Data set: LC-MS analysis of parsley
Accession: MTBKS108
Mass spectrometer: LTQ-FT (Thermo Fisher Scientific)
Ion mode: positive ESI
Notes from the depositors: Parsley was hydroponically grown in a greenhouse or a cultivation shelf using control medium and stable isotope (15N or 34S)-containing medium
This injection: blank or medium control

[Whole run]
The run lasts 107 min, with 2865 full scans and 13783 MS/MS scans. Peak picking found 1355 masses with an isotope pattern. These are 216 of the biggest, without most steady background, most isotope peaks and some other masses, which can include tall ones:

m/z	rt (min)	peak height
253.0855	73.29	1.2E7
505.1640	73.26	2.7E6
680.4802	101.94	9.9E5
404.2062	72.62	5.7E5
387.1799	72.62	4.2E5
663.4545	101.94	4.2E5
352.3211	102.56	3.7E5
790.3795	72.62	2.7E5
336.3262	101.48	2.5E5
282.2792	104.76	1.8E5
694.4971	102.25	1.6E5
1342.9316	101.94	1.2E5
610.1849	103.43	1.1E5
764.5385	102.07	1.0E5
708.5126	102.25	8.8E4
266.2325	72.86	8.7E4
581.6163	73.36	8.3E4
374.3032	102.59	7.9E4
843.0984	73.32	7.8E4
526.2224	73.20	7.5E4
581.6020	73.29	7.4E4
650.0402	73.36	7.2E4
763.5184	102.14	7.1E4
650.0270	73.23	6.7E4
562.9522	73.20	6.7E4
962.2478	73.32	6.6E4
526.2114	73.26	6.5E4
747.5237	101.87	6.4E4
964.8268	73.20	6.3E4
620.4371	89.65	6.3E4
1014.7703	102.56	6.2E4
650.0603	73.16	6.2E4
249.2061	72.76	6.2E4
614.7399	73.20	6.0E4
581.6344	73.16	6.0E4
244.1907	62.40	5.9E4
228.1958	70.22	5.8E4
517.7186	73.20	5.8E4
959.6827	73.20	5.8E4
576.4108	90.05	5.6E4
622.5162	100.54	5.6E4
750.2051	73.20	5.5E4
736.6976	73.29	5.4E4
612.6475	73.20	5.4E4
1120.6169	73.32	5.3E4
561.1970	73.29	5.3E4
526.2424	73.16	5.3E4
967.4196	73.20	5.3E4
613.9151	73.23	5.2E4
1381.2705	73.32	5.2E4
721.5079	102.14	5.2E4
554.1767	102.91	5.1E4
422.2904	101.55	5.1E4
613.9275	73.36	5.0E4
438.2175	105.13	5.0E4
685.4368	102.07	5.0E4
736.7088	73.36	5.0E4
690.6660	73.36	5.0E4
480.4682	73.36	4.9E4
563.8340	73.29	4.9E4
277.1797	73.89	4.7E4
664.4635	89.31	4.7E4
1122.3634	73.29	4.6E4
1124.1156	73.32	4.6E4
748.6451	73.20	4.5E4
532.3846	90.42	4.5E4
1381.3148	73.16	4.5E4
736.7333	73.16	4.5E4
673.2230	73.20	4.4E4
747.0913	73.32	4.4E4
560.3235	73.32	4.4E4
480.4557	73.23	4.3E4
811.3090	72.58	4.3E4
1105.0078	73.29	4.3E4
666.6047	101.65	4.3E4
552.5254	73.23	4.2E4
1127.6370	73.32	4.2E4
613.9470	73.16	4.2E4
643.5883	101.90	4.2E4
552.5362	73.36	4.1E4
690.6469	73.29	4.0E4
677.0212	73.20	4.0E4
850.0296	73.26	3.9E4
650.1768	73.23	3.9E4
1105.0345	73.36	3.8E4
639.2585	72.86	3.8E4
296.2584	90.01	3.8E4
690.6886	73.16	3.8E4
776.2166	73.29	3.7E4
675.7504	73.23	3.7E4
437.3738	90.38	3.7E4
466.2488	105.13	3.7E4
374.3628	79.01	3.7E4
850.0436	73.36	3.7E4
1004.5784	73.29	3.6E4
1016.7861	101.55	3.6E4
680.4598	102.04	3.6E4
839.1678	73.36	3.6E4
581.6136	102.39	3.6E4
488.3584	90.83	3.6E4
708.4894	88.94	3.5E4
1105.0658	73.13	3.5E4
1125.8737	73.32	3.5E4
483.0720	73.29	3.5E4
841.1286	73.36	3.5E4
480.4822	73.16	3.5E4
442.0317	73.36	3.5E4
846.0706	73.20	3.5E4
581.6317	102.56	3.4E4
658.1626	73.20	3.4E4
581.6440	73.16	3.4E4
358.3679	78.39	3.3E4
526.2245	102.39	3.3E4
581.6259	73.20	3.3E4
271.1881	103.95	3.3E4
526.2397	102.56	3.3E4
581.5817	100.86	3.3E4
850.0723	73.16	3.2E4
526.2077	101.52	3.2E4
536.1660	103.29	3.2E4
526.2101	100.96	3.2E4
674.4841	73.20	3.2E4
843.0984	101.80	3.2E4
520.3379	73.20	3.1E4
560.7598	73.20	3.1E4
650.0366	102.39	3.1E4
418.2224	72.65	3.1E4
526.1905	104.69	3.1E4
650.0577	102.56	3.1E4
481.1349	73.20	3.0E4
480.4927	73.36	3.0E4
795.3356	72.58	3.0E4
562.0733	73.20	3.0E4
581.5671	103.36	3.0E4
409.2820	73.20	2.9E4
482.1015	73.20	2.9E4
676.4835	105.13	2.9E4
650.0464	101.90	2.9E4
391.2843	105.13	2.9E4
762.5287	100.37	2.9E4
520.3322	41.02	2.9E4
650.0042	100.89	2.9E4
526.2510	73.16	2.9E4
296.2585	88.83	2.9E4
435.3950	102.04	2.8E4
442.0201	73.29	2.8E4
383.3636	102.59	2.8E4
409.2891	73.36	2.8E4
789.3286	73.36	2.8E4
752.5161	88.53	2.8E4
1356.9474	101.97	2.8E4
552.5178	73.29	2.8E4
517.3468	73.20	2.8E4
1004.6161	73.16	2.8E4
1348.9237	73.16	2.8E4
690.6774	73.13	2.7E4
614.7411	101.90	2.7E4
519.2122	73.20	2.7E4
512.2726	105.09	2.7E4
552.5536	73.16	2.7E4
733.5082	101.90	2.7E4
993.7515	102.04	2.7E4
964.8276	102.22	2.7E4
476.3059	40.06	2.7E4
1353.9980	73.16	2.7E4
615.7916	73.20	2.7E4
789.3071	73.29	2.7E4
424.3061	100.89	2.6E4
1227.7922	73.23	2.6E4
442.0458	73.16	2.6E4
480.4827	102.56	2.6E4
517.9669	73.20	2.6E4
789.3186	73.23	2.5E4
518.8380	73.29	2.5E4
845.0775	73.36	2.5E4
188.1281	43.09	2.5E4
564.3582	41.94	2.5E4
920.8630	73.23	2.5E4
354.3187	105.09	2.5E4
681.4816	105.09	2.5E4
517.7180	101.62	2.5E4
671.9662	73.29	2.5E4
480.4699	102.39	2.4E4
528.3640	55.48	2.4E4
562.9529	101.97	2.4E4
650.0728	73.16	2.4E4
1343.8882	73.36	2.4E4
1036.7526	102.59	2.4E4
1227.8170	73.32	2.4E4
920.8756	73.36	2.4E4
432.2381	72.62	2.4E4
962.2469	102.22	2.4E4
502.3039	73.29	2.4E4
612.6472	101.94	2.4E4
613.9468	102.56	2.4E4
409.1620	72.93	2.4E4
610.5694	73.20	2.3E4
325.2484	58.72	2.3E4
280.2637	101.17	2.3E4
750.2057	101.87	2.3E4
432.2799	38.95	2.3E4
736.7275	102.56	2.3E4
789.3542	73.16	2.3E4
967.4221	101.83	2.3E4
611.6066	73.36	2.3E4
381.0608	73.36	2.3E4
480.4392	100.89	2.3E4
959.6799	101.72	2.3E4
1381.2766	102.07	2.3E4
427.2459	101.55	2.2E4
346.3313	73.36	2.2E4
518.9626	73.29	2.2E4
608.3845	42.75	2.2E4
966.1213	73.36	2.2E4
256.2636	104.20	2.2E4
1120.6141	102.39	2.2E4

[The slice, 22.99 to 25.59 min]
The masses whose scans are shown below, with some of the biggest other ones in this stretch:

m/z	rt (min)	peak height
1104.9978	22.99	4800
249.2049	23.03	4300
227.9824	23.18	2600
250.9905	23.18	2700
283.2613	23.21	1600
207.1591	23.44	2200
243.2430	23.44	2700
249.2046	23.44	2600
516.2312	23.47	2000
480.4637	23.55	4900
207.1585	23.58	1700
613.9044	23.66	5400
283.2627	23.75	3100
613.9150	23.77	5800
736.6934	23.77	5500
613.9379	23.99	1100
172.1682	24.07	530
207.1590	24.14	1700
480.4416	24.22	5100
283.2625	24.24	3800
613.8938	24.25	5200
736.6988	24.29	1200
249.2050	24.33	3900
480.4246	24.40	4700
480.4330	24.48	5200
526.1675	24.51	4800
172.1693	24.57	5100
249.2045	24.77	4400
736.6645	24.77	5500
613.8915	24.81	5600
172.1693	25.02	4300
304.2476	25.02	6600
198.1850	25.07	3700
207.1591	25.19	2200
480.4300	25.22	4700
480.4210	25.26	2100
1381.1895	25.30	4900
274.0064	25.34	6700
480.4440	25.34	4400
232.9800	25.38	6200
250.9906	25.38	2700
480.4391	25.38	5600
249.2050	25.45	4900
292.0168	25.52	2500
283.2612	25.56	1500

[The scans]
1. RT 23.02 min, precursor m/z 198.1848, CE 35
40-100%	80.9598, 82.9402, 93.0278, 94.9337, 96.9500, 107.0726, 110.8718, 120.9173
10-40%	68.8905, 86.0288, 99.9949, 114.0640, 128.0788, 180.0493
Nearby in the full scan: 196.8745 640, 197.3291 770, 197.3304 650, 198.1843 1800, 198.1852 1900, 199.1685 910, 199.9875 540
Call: Not annotated.

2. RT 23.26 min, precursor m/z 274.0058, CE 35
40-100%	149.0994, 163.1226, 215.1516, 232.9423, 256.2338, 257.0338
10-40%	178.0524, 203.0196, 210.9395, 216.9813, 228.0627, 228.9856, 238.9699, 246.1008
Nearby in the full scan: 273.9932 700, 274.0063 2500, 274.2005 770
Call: Losses from the precursor: H2O + NH3 to 238.9699, CH3NO to 228.9856.

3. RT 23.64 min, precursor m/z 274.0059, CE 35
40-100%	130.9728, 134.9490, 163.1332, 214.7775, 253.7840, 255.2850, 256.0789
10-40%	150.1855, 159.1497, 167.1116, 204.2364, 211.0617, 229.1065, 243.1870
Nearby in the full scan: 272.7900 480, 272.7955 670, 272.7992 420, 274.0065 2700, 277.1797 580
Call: Not annotated.

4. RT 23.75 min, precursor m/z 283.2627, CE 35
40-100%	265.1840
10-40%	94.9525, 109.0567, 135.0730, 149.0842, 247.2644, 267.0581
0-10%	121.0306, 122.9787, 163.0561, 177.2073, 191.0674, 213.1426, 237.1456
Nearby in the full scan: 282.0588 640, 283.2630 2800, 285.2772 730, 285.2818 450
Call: Tentative composition C18H35O2+. Some main peaks are unassigned, so the spectrum may be mixed.

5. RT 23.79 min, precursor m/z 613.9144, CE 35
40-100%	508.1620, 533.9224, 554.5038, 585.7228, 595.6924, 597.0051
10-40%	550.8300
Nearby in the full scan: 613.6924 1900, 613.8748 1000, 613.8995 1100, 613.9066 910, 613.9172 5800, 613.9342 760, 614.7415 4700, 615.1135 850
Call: Reads as inorganic or metal-containing ion. Estimated probability 0.65.

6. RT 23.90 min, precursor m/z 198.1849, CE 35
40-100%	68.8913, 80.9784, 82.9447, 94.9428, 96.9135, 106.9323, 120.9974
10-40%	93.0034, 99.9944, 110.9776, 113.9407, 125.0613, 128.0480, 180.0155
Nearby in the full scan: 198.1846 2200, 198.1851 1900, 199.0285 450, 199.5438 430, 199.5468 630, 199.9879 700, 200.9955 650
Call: Tentative composition C12H24NO+. Some main peaks are unassigned, so the spectrum may be mixed.

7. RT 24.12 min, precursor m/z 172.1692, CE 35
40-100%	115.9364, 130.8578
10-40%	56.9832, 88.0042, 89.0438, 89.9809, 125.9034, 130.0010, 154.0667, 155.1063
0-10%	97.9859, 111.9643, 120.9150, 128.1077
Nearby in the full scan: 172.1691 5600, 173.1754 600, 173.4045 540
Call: Tentative composition C10H22NO+. This scan alone may not settle the call. Some main peaks are unassigned, so the spectrum may be mixed.

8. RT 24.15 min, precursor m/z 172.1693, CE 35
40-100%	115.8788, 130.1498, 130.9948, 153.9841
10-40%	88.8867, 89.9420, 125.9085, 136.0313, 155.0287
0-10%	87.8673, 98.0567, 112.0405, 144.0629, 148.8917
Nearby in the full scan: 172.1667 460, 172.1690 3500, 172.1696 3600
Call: Tentative composition C10H22NO+. Some main peaks are unassigned, so the spectrum may be mixed. The spectrum may be mixed.

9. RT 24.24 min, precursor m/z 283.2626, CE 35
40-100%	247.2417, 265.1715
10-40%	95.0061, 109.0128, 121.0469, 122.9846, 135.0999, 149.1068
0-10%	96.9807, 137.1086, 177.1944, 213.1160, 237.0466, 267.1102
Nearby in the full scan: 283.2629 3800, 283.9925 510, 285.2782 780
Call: Tentative composition C18H35O2+. Some main peaks are unassigned, so the spectrum may be mixed.

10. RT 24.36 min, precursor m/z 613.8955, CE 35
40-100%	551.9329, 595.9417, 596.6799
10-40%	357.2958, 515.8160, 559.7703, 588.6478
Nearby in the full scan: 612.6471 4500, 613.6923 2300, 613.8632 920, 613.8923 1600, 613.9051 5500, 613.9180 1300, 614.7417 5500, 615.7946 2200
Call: Reads as inorganic or metal-containing ion. Estimated probability 0.65. The spectrum may be mixed.

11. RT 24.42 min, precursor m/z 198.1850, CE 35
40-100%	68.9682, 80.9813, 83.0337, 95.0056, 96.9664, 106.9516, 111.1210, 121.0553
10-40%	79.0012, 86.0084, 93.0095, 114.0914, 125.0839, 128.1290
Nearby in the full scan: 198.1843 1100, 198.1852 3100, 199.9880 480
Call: Tentative composition C12H24NO+. Some main peaks are unassigned, so the spectrum may be mixed.

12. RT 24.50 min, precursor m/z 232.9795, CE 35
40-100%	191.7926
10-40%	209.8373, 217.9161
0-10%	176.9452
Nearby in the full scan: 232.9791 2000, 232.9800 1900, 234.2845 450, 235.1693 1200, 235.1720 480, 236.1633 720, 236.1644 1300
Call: Reads as inorganic or metal-containing ion. Estimated probability 0.80.

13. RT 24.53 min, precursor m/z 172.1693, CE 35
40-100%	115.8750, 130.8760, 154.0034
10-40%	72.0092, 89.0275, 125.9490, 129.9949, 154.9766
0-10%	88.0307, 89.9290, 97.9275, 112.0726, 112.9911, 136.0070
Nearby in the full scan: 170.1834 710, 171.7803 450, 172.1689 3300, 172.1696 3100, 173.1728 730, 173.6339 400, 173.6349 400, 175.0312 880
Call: Tentative composition C10H22NO+. Some main peaks are unassigned, so the spectrum may be mixed. The spectrum may be mixed.

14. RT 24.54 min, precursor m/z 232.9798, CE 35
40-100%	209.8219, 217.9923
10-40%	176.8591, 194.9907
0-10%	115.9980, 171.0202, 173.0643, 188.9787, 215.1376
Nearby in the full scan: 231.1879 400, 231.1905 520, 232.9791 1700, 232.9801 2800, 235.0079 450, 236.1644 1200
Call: Reads as inorganic or metal-containing ion. This scan alone may not settle the call. Estimated probability 0.78.

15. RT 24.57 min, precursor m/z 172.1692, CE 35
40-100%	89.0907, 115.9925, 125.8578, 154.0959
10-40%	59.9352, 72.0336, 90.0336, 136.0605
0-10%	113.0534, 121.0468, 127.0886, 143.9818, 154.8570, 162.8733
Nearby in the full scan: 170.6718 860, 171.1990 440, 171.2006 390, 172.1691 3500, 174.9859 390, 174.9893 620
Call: Tentative composition C10H22NO+. Some main peaks are unassigned, so the spectrum may be mixed.

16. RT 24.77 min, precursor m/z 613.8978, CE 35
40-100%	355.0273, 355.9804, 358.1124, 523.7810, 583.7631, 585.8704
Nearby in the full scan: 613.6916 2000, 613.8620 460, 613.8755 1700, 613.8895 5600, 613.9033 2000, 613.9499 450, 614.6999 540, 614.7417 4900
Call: Reads as inorganic or metal-containing ion. Estimated probability 0.65. The spectrum may be mixed.

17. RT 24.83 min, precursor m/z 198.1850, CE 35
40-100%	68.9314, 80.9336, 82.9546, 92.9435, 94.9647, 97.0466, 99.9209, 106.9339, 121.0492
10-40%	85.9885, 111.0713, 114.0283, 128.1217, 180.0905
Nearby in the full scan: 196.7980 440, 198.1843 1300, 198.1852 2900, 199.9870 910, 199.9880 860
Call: Tentative composition C12H24NO+. Some main peaks are unassigned, so the spectrum may be mixed.

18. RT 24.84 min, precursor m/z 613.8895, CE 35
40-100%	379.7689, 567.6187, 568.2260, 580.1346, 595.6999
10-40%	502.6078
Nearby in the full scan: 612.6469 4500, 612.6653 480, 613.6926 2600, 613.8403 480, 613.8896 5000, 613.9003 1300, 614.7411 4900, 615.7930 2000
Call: Reads as inorganic or metal-containing ion. Estimated probability 0.65.

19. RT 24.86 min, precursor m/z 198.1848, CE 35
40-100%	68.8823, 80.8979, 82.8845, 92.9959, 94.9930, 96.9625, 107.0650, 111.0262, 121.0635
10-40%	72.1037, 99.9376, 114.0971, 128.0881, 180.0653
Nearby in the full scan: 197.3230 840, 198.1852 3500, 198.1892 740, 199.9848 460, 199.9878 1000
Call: Tentative composition C12H24NO+. Some main peaks are unassigned, so the spectrum may be mixed.

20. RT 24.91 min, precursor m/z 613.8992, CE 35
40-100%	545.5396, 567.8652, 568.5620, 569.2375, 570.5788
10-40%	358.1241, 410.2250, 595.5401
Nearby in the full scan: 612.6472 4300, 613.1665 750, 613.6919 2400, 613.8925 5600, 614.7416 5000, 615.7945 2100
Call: Reads as inorganic or metal-containing ion. Estimated probability 0.65.

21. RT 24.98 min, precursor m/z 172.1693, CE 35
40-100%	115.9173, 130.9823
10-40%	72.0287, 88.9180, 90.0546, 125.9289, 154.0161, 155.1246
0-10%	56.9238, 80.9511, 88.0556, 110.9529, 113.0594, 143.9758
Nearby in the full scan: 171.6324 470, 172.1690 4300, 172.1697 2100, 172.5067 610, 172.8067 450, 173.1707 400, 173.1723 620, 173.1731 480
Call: Tentative composition C10H22NO+. Some main peaks are unassigned, so the spectrum may be mixed.

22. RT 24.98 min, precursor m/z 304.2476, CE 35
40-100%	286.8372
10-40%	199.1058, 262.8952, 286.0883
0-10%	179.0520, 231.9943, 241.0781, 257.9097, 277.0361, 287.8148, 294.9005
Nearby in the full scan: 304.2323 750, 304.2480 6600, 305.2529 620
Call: Tentative composition C16H34NO4+. Another ion of the same compound would help confirm this. Some main peaks are unassigned, so the spectrum may be mixed.

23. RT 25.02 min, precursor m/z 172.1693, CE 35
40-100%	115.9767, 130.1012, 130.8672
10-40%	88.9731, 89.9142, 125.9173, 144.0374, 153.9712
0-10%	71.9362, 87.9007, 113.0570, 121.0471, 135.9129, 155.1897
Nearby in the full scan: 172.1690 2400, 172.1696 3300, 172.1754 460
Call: Tentative composition C10H22NO+. Some main peaks are unassigned, so the spectrum may be mixed. The spectrum may be mixed.

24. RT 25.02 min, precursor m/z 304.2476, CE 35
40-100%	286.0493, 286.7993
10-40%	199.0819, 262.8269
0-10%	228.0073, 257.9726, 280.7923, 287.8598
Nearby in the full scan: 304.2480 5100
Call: Tentative composition C16H34NO4+. Another ion of the same compound would help confirm this. Some main peaks are unassigned, so the spectrum may be mixed.

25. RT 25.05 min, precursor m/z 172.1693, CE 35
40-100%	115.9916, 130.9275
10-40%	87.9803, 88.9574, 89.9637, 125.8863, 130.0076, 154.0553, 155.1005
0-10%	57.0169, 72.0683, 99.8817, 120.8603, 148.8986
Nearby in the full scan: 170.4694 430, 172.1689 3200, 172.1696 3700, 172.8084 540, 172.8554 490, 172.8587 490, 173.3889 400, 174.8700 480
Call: Tentative composition C10H22NO+. This scan alone may not settle the call. Some main peaks are unassigned, so the spectrum may be mixed. The spectrum may be mixed.

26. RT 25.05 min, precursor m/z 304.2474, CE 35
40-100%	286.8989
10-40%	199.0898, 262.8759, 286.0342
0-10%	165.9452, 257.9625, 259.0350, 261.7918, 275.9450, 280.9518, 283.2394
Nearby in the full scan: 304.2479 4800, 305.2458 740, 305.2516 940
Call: Tentative composition C16H34NO4+. Another ion of the same compound would help confirm this. Some main peaks are unassigned, so the spectrum may be mixed.

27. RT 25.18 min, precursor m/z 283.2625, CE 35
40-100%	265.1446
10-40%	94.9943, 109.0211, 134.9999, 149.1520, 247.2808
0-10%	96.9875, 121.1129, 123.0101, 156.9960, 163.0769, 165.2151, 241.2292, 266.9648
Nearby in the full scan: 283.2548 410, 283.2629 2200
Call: Tentative composition C18H35O2+. Some main peaks are unassigned, so the spectrum may be mixed.

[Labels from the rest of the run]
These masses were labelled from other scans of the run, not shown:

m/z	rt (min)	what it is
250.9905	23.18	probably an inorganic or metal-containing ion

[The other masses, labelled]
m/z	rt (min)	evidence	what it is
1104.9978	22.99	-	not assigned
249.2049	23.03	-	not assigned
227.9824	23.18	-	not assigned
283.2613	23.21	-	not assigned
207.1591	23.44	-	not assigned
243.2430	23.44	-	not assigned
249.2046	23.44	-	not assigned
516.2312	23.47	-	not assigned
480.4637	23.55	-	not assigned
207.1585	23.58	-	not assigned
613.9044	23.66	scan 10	probably an inorganic or metal-containing ion
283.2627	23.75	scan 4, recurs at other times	tentatively C18H35O2+ (the spectrum may be mixed) (perhaps background, or a peak's tail)
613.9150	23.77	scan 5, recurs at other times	probably an inorganic or metal-containing ion (perhaps background, or a peak's tail)
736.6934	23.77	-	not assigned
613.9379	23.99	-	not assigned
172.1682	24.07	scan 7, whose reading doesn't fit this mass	not assigned
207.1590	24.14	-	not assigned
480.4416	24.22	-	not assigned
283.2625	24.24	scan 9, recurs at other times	tentatively C18H35O2+ (the spectrum may be mixed) (perhaps background, or a peak's tail)
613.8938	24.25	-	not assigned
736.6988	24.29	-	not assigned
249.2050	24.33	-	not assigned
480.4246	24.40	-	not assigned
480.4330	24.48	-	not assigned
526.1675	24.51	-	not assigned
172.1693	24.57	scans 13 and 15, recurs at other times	tentatively C10H22NO+ (the spectrum may be mixed) (perhaps background, or a peak's tail)
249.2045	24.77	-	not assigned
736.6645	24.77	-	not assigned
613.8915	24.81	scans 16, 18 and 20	probably an inorganic or metal-containing ion
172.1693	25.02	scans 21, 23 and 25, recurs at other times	tentatively C10H22NO+ (the spectrum may be mixed) (perhaps background, or a peak's tail)
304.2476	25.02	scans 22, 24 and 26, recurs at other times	tentatively C16H34NO4+ (the spectrum may be mixed) (perhaps background, or a peak's tail)
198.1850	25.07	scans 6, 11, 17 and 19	tentatively C12H24NO+ (the spectrum may be mixed)
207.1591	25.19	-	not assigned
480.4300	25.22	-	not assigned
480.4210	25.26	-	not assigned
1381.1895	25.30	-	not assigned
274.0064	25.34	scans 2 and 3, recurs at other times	not assigned (perhaps background, or a peak's tail)
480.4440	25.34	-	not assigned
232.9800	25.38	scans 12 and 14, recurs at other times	probably an inorganic or metal-containing ion (perhaps background, or a peak's tail)
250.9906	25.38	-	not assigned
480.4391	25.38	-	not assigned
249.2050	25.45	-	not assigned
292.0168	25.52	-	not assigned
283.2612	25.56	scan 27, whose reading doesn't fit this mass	not assigned